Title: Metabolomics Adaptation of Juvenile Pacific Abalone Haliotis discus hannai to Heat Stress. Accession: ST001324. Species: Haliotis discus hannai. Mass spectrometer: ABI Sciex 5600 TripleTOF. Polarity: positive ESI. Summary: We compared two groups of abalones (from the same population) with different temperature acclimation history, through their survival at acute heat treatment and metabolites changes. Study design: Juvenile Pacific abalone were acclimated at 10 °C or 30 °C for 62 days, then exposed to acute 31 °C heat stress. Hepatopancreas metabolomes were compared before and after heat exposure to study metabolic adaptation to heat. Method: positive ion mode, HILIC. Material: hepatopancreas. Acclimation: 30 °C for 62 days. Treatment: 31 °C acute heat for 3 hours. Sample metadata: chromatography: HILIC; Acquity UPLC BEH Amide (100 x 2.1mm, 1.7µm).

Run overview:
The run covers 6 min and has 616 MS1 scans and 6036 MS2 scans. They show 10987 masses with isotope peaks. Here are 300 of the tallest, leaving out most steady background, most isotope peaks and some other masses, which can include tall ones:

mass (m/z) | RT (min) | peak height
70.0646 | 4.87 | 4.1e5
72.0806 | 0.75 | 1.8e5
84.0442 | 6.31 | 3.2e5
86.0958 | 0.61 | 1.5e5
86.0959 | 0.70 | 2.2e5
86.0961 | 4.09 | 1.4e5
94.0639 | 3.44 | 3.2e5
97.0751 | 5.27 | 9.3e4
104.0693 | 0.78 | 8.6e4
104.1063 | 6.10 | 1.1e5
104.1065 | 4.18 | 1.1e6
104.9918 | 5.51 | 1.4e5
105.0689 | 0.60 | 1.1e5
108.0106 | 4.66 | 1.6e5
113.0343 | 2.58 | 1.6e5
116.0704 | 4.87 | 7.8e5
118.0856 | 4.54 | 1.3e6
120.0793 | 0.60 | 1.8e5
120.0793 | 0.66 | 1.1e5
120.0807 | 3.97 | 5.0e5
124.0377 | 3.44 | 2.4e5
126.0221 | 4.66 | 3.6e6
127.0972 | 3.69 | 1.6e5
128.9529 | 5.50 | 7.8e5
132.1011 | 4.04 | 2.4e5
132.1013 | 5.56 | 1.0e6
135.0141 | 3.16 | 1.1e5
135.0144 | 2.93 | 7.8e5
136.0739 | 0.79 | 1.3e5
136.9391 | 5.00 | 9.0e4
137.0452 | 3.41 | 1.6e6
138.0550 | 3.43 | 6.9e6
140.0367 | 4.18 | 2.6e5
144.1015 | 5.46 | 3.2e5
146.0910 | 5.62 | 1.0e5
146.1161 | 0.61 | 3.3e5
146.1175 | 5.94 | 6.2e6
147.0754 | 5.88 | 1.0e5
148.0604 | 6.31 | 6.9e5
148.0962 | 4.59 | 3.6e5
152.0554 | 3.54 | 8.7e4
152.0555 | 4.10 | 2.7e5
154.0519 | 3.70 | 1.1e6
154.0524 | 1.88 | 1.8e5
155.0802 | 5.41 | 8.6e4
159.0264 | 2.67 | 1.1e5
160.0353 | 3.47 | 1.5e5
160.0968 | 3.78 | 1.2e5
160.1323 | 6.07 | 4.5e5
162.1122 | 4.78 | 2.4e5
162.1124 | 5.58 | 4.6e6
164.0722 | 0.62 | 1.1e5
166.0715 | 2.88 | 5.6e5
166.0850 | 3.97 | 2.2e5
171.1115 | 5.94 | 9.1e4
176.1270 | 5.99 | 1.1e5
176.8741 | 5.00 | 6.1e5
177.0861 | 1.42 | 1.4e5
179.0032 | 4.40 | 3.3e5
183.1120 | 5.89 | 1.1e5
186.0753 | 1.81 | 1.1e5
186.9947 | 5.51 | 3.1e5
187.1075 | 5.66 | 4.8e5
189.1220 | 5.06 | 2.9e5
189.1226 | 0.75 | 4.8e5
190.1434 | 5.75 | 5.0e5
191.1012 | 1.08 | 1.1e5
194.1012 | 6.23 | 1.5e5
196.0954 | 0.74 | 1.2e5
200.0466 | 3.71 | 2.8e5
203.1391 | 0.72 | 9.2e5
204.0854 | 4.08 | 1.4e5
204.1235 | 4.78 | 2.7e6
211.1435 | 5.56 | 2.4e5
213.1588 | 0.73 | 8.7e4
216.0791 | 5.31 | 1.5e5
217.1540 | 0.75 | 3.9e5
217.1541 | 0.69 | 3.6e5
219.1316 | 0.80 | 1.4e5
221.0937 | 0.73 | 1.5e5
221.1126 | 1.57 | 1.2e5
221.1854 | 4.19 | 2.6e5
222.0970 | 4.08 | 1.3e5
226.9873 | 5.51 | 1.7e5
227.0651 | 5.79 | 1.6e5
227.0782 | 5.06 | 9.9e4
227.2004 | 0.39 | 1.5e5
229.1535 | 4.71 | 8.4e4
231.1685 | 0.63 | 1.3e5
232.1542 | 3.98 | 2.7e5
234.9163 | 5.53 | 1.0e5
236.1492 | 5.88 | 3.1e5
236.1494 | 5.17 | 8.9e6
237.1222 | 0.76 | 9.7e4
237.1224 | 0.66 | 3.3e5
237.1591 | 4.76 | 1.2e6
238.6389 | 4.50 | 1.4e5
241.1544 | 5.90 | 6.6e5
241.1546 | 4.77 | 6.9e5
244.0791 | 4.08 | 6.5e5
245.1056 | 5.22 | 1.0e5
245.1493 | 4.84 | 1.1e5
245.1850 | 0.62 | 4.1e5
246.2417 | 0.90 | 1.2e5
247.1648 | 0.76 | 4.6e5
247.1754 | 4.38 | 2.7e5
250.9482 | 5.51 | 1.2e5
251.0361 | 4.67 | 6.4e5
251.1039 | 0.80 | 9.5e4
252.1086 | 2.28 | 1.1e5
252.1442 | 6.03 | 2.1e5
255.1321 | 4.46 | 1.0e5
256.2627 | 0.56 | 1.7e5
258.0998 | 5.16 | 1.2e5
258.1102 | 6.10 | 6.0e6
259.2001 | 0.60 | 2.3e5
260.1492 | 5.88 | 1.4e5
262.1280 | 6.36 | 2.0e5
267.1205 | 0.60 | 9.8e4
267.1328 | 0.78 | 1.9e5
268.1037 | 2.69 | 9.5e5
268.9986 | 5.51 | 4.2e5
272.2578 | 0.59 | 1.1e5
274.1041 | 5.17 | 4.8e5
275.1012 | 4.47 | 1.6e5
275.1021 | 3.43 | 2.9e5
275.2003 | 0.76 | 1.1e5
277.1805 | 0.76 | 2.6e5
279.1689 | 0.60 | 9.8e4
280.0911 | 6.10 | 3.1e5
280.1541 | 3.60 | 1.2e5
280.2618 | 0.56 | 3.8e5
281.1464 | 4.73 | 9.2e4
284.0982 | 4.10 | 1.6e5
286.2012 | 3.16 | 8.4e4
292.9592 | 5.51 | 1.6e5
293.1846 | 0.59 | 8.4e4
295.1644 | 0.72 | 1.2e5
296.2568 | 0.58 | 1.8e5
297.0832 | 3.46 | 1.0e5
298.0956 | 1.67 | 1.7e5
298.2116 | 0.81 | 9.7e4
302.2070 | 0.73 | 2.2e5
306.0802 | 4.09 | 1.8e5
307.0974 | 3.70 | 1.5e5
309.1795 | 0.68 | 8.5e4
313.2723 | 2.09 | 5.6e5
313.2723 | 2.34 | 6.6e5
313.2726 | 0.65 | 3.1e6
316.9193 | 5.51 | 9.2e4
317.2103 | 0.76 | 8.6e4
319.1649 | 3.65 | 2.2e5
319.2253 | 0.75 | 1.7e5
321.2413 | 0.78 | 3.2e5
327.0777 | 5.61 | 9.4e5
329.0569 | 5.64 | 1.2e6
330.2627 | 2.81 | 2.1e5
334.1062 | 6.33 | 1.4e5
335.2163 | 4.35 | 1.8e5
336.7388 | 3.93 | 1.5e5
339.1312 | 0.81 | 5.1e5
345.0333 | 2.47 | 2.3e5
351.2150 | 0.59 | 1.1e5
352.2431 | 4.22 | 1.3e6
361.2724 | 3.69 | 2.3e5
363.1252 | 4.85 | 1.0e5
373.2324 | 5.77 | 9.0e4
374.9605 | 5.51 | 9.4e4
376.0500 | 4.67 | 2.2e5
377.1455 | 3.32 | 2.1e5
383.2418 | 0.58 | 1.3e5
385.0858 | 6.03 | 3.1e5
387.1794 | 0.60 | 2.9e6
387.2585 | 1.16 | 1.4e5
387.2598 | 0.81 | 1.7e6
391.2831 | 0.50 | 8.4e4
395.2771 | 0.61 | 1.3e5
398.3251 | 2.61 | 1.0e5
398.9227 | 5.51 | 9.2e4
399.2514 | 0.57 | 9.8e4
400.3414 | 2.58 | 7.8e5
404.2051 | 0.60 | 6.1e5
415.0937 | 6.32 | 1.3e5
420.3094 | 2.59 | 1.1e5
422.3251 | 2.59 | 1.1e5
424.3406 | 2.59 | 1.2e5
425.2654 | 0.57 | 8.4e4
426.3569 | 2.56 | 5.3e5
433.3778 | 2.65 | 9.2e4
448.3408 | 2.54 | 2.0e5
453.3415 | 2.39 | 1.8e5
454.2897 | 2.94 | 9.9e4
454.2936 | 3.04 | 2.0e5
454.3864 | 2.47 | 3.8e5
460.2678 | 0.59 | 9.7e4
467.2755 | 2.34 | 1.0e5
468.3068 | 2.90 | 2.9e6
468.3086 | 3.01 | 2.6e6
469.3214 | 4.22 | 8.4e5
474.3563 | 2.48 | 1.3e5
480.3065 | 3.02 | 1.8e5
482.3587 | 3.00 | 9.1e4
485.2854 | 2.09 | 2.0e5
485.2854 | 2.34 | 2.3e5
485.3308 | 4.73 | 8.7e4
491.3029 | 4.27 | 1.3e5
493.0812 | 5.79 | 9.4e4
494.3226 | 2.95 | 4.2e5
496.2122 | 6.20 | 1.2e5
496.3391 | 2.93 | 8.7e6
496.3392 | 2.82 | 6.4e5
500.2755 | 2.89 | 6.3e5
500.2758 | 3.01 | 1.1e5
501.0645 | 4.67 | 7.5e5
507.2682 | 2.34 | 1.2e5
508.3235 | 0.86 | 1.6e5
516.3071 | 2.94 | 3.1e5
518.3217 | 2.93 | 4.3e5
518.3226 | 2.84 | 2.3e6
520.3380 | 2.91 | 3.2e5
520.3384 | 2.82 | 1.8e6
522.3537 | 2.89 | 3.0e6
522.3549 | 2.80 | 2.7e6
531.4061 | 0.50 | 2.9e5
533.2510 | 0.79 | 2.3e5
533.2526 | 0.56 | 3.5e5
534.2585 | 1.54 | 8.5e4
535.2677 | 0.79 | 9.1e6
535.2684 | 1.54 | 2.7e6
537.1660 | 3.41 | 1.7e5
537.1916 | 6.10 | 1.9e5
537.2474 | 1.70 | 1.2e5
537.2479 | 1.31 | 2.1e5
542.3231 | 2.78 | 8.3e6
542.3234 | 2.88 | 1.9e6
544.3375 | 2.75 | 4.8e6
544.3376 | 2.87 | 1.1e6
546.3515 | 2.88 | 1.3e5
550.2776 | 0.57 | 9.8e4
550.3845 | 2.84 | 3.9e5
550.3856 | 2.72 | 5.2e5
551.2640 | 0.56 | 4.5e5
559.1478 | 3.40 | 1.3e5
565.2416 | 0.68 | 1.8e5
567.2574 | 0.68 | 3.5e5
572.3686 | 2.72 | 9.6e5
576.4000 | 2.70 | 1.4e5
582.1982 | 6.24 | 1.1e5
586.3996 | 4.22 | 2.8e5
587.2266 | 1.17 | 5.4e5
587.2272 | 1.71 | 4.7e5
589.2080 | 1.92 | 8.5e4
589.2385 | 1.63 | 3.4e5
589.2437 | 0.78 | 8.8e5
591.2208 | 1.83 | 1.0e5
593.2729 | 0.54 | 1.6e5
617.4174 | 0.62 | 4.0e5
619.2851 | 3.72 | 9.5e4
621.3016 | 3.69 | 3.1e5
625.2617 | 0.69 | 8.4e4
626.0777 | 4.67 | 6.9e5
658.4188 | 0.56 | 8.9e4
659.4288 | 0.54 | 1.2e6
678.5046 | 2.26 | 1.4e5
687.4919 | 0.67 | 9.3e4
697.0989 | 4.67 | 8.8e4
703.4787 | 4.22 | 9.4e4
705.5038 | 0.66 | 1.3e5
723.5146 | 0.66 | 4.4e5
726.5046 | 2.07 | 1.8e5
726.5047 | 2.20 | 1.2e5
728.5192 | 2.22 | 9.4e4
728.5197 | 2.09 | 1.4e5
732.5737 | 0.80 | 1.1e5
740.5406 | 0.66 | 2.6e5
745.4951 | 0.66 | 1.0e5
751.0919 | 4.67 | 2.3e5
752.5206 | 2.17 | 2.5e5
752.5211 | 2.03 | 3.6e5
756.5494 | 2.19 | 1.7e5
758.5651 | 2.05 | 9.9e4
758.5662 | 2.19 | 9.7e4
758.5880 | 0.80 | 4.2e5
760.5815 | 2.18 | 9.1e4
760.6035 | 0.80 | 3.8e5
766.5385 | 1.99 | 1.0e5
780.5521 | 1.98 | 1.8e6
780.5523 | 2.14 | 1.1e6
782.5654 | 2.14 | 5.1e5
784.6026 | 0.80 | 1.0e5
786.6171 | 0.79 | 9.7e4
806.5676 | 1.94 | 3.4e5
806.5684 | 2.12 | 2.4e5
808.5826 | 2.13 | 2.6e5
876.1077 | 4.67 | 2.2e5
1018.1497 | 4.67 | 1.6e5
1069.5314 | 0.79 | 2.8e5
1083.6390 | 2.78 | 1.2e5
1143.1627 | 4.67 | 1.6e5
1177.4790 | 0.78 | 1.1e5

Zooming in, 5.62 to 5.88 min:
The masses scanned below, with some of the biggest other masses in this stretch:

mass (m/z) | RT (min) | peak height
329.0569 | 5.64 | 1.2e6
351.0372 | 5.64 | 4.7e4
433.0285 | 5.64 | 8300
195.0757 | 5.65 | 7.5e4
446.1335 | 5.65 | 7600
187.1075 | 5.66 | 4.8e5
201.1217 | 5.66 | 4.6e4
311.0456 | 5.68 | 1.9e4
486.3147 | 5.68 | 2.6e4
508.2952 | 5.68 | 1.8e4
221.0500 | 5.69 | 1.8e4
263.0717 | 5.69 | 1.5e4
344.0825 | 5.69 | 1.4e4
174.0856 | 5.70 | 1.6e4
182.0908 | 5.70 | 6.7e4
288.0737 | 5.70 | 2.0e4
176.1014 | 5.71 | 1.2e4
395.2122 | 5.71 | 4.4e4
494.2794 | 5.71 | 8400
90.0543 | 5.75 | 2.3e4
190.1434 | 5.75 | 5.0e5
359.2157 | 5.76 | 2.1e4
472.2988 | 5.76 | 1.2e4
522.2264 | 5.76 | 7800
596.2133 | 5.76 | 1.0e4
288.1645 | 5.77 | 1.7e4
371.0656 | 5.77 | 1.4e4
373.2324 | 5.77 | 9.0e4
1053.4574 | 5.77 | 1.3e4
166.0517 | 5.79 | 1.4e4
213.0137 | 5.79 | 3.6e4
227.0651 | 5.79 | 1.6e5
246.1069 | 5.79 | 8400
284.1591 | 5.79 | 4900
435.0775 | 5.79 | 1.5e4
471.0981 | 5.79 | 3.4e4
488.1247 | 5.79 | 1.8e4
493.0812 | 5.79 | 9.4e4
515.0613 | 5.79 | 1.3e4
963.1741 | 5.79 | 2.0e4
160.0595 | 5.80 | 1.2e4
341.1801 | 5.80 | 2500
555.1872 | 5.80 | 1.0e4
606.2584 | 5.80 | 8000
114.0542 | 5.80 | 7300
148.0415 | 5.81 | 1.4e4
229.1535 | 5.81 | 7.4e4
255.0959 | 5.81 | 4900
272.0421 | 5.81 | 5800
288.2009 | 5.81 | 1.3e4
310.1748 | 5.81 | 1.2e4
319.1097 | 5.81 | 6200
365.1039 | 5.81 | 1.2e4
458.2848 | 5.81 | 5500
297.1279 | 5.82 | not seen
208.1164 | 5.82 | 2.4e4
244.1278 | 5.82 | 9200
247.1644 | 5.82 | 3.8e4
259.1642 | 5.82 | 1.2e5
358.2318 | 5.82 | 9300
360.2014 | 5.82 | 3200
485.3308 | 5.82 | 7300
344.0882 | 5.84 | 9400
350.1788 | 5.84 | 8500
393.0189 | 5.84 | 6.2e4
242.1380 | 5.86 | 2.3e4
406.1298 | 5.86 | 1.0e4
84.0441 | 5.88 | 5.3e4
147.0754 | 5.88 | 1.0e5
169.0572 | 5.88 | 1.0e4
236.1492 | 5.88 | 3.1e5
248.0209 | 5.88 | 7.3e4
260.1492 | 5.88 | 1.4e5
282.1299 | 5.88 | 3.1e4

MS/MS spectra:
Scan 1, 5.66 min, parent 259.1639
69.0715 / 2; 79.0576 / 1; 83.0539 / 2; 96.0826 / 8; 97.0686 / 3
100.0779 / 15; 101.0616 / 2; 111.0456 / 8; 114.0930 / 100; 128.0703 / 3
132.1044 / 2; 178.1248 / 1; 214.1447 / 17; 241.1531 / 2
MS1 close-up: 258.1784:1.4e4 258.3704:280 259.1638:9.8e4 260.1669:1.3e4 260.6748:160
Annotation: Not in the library, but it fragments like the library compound (CCCC(=O)NCCCCCC(=O)O) offset by +57.0215 = +C2H3NO. Ion C12H23N2O4+, neutral C12H22N2O4. The formula is firmer than the structure.
Peaks: 69.0715 C5H9+ | 96.0826 C6H10N+ | 100.0779 C5H10NO+ | 114.0930 C6H12NO+ | 128.0703 C6H10NO2+ | 132.1044 C6H14NO2+

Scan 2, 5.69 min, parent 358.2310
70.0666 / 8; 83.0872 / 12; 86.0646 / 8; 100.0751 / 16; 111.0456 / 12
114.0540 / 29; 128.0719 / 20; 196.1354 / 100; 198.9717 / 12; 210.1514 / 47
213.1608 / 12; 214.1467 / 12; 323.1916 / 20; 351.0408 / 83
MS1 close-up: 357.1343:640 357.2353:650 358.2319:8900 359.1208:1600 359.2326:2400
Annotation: Low-mass fragments fit 83.0872 C6H11+, 70.0666 C4H8N+.

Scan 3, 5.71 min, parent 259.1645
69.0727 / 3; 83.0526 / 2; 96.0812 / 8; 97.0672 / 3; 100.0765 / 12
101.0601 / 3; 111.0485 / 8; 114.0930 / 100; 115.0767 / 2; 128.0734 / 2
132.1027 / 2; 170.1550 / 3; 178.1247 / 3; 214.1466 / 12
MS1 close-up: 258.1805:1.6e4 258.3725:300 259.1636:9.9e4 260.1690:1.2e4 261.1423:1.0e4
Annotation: Level 3: related to the [M+H]+ ion of a known compound, CCCC(=O)NCCCCCC(=O)O, with +C2H3NO (+57.0215 Da). Formula C12H22N2O4, [M+H]+. Treat the relationship as a lead only.
Peaks: 96.0812 C6H10N+ | 100.0765 C5H10NO+ | 114.0930 C6H12NO+ | 132.1027 C6H14NO2+

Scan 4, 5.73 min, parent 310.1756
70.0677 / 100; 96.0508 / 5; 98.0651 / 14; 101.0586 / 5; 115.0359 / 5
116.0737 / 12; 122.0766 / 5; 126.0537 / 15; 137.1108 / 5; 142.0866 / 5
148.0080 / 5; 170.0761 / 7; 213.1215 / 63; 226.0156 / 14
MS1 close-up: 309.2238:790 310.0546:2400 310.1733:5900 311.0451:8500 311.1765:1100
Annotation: Best ion formula, uncertain: C15H24N3O4+. This spectrum alone may not be enough to confirm it. Some main peaks are unassigned, so the spectrum may be mixed.

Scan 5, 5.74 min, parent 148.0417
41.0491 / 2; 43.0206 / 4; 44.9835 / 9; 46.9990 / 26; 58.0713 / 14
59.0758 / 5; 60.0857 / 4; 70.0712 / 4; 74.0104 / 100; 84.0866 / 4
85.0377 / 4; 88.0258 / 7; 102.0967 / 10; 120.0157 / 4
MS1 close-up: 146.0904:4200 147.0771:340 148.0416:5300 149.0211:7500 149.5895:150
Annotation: Best ion formula, uncertain: C5H10NO2S+. Another ion of the same compound would help confirm this. Some main peaks are unassigned, so the spectrum may be mixed.

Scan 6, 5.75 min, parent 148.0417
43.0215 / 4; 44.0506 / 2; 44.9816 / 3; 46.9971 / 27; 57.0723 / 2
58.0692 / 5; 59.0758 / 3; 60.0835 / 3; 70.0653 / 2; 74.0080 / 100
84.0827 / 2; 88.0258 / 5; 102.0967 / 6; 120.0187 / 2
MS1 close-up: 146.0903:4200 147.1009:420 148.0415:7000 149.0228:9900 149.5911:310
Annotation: Best ion formula, uncertain: C5H10NO2S+. Another ion of the same compound would help confirm this.
Peaks: 74.0080 C2H4NS+ loss of C3H6O2

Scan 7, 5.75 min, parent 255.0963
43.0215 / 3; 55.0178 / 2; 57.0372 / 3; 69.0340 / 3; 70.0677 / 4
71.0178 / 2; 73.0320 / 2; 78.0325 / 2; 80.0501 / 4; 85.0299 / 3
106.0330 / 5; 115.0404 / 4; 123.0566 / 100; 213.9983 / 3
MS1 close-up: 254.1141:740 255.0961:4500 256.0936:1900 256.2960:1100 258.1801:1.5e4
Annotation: Losses from the precursor: C5H8O4 to 123.0566. Ranked ion formulas (unconfirmed): C11H15N2O5+ 0.63. Top candidate: [M+H]+ of C11H14N2O5. Under C11H15N2O5+: peaks explained: 123.0566 C6H7N2O+, 115.0404 C5H7O3+, 80.0501 C5H6N+. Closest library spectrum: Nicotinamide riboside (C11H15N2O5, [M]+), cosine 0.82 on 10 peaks; too weak to name it.

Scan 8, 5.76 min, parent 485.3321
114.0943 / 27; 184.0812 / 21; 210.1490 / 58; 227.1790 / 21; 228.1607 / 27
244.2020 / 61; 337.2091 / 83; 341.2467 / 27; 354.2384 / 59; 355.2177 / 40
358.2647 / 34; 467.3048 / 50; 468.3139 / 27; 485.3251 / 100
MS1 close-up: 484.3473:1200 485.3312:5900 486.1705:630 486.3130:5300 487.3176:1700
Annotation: Losses from the precursor: NH3 to 468.3139.

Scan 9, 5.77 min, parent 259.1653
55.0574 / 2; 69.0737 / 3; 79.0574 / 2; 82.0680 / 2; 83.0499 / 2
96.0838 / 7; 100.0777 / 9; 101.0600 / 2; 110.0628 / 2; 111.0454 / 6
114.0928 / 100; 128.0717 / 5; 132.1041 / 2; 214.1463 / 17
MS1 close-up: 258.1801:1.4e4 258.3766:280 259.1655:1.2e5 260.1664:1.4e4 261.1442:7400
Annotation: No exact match. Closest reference: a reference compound, CCCC(=O)NCCCCCC(=O)O ([M+H]+ 202.1438), shifted by +57.0215 (+C2H3NO). That gives C12H22N2O4 ([M+H]+). Treat the relationship as a lead only.
Peaks: 100.0777 C5H10NO+ | 114.0928 C6H12NO+ | 128.0717 C6H10NO2+ | 132.1041 C6H14NO2+

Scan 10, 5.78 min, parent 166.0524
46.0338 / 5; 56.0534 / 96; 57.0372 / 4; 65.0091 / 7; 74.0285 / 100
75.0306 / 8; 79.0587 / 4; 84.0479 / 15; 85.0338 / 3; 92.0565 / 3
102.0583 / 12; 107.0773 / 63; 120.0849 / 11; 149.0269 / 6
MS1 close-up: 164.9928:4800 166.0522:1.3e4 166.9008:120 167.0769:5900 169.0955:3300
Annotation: The ion is C5H12NO3S+. Some main peaks are unassigned, so the spectrum may be mixed.

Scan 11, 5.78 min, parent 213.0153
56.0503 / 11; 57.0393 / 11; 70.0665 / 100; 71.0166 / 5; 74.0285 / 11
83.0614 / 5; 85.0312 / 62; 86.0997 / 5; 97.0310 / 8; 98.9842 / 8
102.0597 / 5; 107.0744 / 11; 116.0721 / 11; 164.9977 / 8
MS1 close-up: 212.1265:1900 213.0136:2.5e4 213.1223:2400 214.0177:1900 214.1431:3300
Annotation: Unassigned.

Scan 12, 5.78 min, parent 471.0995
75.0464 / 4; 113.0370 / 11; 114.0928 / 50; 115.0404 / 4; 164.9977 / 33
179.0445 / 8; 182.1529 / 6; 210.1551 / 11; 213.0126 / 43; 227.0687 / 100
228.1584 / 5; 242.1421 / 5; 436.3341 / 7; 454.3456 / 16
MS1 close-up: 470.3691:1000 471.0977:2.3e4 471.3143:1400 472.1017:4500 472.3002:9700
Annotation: Ranked ion formulas (unconfirmed): C14H25N4O10P2+ 0.09.

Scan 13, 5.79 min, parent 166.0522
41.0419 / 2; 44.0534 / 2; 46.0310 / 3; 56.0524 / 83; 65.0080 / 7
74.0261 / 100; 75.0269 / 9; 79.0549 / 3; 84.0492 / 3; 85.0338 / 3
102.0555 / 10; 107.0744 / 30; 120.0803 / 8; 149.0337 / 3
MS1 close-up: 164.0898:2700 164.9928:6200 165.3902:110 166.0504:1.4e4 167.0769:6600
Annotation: Ion C5H12NO3S+, likely [M+H]+ of C5H11NO3S; structure open. Some main peaks are unassigned, so the spectrum may be mixed.

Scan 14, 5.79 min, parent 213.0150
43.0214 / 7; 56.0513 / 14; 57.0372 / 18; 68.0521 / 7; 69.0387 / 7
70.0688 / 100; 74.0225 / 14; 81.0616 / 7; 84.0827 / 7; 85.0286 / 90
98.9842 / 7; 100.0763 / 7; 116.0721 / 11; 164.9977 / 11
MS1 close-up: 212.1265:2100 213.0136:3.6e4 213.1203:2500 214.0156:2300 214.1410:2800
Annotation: Unknown.

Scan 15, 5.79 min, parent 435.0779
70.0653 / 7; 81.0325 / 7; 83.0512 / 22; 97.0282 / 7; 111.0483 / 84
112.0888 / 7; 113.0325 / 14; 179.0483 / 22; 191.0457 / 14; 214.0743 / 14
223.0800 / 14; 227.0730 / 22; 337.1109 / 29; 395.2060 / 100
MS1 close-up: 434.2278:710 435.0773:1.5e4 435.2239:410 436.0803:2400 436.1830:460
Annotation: Low-mass fragments fit 83.0512 C5H7O+, 70.0653 C4H8N+.

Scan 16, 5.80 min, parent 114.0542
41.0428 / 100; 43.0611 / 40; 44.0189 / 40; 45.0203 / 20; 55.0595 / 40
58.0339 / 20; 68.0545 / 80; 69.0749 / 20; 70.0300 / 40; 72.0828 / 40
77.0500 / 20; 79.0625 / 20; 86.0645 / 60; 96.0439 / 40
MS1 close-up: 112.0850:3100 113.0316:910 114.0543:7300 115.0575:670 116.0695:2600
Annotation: Best ion formula, uncertain: C5H8NO2+. Some main peaks are unassigned, so the spectrum may be mixed.

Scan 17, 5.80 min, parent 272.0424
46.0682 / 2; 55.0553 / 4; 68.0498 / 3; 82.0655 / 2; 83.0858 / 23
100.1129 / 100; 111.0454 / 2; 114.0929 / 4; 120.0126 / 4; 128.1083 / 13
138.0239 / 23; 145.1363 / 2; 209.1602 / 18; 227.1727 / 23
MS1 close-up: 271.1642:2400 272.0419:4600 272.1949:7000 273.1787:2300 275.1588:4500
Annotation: Ranked ion formulas (unconfirmed): C7H14NO8S+ 0.29. The spectrum may be mixed.

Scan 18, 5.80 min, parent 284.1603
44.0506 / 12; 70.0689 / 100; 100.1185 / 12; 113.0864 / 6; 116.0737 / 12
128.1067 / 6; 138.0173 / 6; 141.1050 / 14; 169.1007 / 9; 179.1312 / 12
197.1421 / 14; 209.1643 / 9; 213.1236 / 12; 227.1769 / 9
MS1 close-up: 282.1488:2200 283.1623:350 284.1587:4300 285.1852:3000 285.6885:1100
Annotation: Best ion formula, uncertain: C13H22N3O4+. Some main peaks are unassigned, so the spectrum may be mixed.

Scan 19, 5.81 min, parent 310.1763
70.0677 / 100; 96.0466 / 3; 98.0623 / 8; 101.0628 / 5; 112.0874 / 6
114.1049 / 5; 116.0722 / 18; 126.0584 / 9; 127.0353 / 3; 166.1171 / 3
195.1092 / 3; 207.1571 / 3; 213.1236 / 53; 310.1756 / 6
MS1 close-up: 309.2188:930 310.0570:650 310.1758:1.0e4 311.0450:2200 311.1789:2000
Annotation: Best ion formula, uncertain: C15H24N3O4+. This spectrum alone may not be enough to confirm it. Some main peaks are unassigned, so the spectrum may be mixed.

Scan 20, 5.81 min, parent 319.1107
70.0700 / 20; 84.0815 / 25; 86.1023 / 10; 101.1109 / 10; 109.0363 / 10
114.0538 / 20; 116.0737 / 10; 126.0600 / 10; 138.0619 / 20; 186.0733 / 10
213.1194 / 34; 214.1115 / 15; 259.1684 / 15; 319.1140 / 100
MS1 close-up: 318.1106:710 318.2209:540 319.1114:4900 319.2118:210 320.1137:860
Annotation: Low-mass fragments fit 84.0815 C5H10N+. Possible markers: 84.0815 (lysine or pipecolate immonium).

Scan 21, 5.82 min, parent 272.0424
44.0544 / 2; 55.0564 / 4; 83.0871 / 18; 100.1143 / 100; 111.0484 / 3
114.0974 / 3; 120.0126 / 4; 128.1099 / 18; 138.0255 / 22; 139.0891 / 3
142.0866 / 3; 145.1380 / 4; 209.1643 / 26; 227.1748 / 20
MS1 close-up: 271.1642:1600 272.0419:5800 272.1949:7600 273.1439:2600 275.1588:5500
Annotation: Unassigned. The spectrum may be mixed.

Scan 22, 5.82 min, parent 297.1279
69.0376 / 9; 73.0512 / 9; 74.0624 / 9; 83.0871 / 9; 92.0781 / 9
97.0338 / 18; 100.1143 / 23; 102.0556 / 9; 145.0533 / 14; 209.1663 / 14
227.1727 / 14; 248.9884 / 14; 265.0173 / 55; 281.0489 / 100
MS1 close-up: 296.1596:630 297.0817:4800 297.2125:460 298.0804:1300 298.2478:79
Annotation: Low-mass fragments fit 102.0556 C4H8NO2+, 100.1143 C6H14N+, 83.0871 C6H11+.

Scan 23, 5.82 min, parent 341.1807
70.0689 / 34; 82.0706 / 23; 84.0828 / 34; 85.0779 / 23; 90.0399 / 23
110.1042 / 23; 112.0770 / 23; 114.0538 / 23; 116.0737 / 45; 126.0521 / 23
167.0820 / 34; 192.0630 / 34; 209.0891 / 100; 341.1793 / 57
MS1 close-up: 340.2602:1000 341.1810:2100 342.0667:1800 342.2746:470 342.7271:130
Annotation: Low-mass fragments fit 85.0779 C4H9N2+, 84.0828 C5H10N+. Possible markers: 84.0828 (lysine or pipecolate immonium).

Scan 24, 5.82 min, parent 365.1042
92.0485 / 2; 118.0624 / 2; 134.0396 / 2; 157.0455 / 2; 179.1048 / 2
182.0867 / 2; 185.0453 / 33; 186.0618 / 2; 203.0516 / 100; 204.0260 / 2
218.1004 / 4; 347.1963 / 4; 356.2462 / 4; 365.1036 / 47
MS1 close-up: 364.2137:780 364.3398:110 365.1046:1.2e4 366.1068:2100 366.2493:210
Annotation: Losses from the precursor: C6H10O5 to 203.0516, C6H12O6 to 185.0453.

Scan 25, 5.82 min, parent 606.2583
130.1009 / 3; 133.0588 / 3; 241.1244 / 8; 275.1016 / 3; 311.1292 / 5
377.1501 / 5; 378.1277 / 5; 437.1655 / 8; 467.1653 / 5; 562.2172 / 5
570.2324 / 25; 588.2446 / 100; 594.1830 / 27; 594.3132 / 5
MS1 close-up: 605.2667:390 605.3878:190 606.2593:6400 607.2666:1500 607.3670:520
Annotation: Best formula C30H30F3N9O2 as [M+H]+; not identified further.
Peaks: 467.1653 C26H20FN6O2+ | 562.2172 C29H27F3N7O2+ loss of CH4N2 | 588.2446 C30H29F3N9O+ loss of H2O

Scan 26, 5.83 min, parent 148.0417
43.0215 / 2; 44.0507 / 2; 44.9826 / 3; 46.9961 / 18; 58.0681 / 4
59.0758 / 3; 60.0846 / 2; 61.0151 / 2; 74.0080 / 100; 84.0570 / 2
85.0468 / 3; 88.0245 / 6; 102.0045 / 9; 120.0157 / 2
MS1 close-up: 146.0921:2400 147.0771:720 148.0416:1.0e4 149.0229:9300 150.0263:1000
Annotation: The ion is C5H10NO2S+. Another ion of the same compound would help confirm this.
Peaks: 46.9961 CH3S+ | 74.0080 C2H4NS+ loss of C3H6O2

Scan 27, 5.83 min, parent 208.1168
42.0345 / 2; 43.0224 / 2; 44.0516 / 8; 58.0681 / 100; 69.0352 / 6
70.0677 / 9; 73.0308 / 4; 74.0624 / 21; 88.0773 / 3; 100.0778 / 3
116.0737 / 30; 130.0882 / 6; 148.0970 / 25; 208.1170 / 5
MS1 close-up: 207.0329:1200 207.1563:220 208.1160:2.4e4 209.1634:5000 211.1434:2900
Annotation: Ion C8H18NO5+, likely [M+H]+ of C8H17NO5; structure open. Some main peaks are unassigned, so the spectrum may be mixed.

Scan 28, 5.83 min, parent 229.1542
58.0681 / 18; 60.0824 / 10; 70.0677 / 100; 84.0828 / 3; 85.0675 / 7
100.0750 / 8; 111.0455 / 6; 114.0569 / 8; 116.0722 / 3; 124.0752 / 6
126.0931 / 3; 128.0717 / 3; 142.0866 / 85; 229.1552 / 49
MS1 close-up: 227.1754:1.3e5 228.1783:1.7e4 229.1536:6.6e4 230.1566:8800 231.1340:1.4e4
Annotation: The ion is C11H21N2O3+.

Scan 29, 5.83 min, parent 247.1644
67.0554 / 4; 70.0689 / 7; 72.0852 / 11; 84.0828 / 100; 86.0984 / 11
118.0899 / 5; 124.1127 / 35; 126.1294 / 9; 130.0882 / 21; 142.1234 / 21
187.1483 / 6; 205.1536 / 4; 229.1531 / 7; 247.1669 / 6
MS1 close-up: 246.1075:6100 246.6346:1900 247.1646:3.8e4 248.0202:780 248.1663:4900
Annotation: Ion C11H23N2O4+, likely [M+H]+ of C11H22N2O4; structure open. Class: Carboxylic acids and derivatives.
Peaks: 84.0828 C5H10N+ | 86.0984 C5H12N+ | 124.1127 C8H14N+ | 126.1294 C8H16N+ | 130.0882 C6H12NO2+ | 142.1234 C8H16NO+ | 247.1669 C11H23N2O4+ precursor

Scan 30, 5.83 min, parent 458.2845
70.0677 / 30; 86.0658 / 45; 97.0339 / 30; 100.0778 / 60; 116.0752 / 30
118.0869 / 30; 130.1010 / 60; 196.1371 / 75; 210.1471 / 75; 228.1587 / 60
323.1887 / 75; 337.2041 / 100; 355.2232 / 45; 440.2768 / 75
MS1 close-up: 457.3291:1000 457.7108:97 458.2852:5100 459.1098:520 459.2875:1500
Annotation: Losses from the precursor: H2O to 440.2768. Low-mass fragments fit 118.0869 C5H12NO2+, 100.0778 C5H10NO+.

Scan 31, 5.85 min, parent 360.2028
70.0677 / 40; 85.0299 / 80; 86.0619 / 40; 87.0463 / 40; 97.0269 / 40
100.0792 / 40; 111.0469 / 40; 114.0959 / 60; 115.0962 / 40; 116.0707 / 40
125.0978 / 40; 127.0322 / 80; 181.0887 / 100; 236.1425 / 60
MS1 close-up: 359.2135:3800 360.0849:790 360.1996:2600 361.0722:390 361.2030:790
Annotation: Low-mass fragments fit 116.0707 C5H10NO2+, 86.0619 C4H8NO+, 85.0299 C4H5O2+.

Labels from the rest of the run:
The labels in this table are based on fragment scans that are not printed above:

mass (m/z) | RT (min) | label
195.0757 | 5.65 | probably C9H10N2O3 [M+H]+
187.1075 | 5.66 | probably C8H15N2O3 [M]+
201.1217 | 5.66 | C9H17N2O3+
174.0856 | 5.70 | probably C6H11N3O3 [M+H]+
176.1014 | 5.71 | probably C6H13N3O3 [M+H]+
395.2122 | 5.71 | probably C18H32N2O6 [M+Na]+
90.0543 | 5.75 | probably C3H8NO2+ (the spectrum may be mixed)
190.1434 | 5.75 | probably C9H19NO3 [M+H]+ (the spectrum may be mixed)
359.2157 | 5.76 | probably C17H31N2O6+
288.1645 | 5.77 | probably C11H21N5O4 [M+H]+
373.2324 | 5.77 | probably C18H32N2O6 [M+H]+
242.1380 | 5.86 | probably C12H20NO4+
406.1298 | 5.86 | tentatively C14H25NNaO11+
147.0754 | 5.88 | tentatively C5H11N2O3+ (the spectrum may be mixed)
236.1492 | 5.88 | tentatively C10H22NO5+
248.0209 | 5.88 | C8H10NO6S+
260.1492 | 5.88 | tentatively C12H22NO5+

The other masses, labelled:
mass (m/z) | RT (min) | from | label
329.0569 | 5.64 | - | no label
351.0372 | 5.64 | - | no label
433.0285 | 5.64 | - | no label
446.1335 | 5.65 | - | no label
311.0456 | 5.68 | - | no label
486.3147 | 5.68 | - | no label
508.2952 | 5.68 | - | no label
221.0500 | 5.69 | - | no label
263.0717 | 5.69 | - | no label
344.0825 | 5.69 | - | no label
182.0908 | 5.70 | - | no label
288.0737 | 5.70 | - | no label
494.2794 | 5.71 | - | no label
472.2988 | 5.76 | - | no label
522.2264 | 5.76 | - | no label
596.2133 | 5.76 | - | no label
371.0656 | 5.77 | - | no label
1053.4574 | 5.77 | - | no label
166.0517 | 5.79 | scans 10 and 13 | probably C5H11NO3S [M+H]+ (the spectrum may be mixed)
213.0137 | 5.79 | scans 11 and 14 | no label
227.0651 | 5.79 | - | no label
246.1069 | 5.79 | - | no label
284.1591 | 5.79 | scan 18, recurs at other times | tentatively C13H22N3O4+ (the spectrum may be mixed) (perhaps background, or a peak's tail)
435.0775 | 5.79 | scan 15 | no label
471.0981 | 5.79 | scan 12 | no label
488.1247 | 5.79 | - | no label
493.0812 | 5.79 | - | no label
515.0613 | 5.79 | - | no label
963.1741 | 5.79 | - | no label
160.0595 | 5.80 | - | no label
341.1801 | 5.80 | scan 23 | no label
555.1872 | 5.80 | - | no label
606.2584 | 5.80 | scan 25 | probably C30H30F3N9O2 [M+H]+
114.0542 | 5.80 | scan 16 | tentatively C5H8NO2+ (the spectrum may be mixed)
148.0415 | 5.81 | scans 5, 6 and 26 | tentatively C5H10NO2S+ (the spectrum may be mixed)
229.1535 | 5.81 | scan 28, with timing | probably [M+H-H2O]+ of the molecule that gives 247.1644 (C11H22N2O4)
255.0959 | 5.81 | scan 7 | no label
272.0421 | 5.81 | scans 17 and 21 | no label
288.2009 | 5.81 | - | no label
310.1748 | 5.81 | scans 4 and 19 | tentatively C15H24N3O4+ (the spectrum may be mixed)
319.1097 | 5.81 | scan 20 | no label
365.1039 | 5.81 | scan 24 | no label
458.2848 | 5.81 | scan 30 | no label
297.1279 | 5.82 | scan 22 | no label
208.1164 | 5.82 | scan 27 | probably C8H17NO5 [M+H]+ (the spectrum may be mixed)
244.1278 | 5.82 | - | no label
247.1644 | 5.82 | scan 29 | probably C11H22N2O4 [M+H]+
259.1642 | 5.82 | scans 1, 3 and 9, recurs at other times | probably C12H22N2O4 [M+H]+ (perhaps background, or a peak's tail)
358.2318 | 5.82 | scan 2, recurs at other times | no label (perhaps background, or a peak's tail)
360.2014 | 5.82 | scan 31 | no label
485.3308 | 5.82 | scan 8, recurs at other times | no label (perhaps background, or a peak's tail)
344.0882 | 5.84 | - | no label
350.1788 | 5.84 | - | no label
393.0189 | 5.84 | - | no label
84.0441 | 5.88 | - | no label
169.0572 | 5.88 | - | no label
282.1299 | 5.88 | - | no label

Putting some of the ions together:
- At 5.82 min, 2 masses probably come from one molecule, C11H22N2O4: 247.1644 [M+H]+ and 229.1535 [M+H-H2O]+.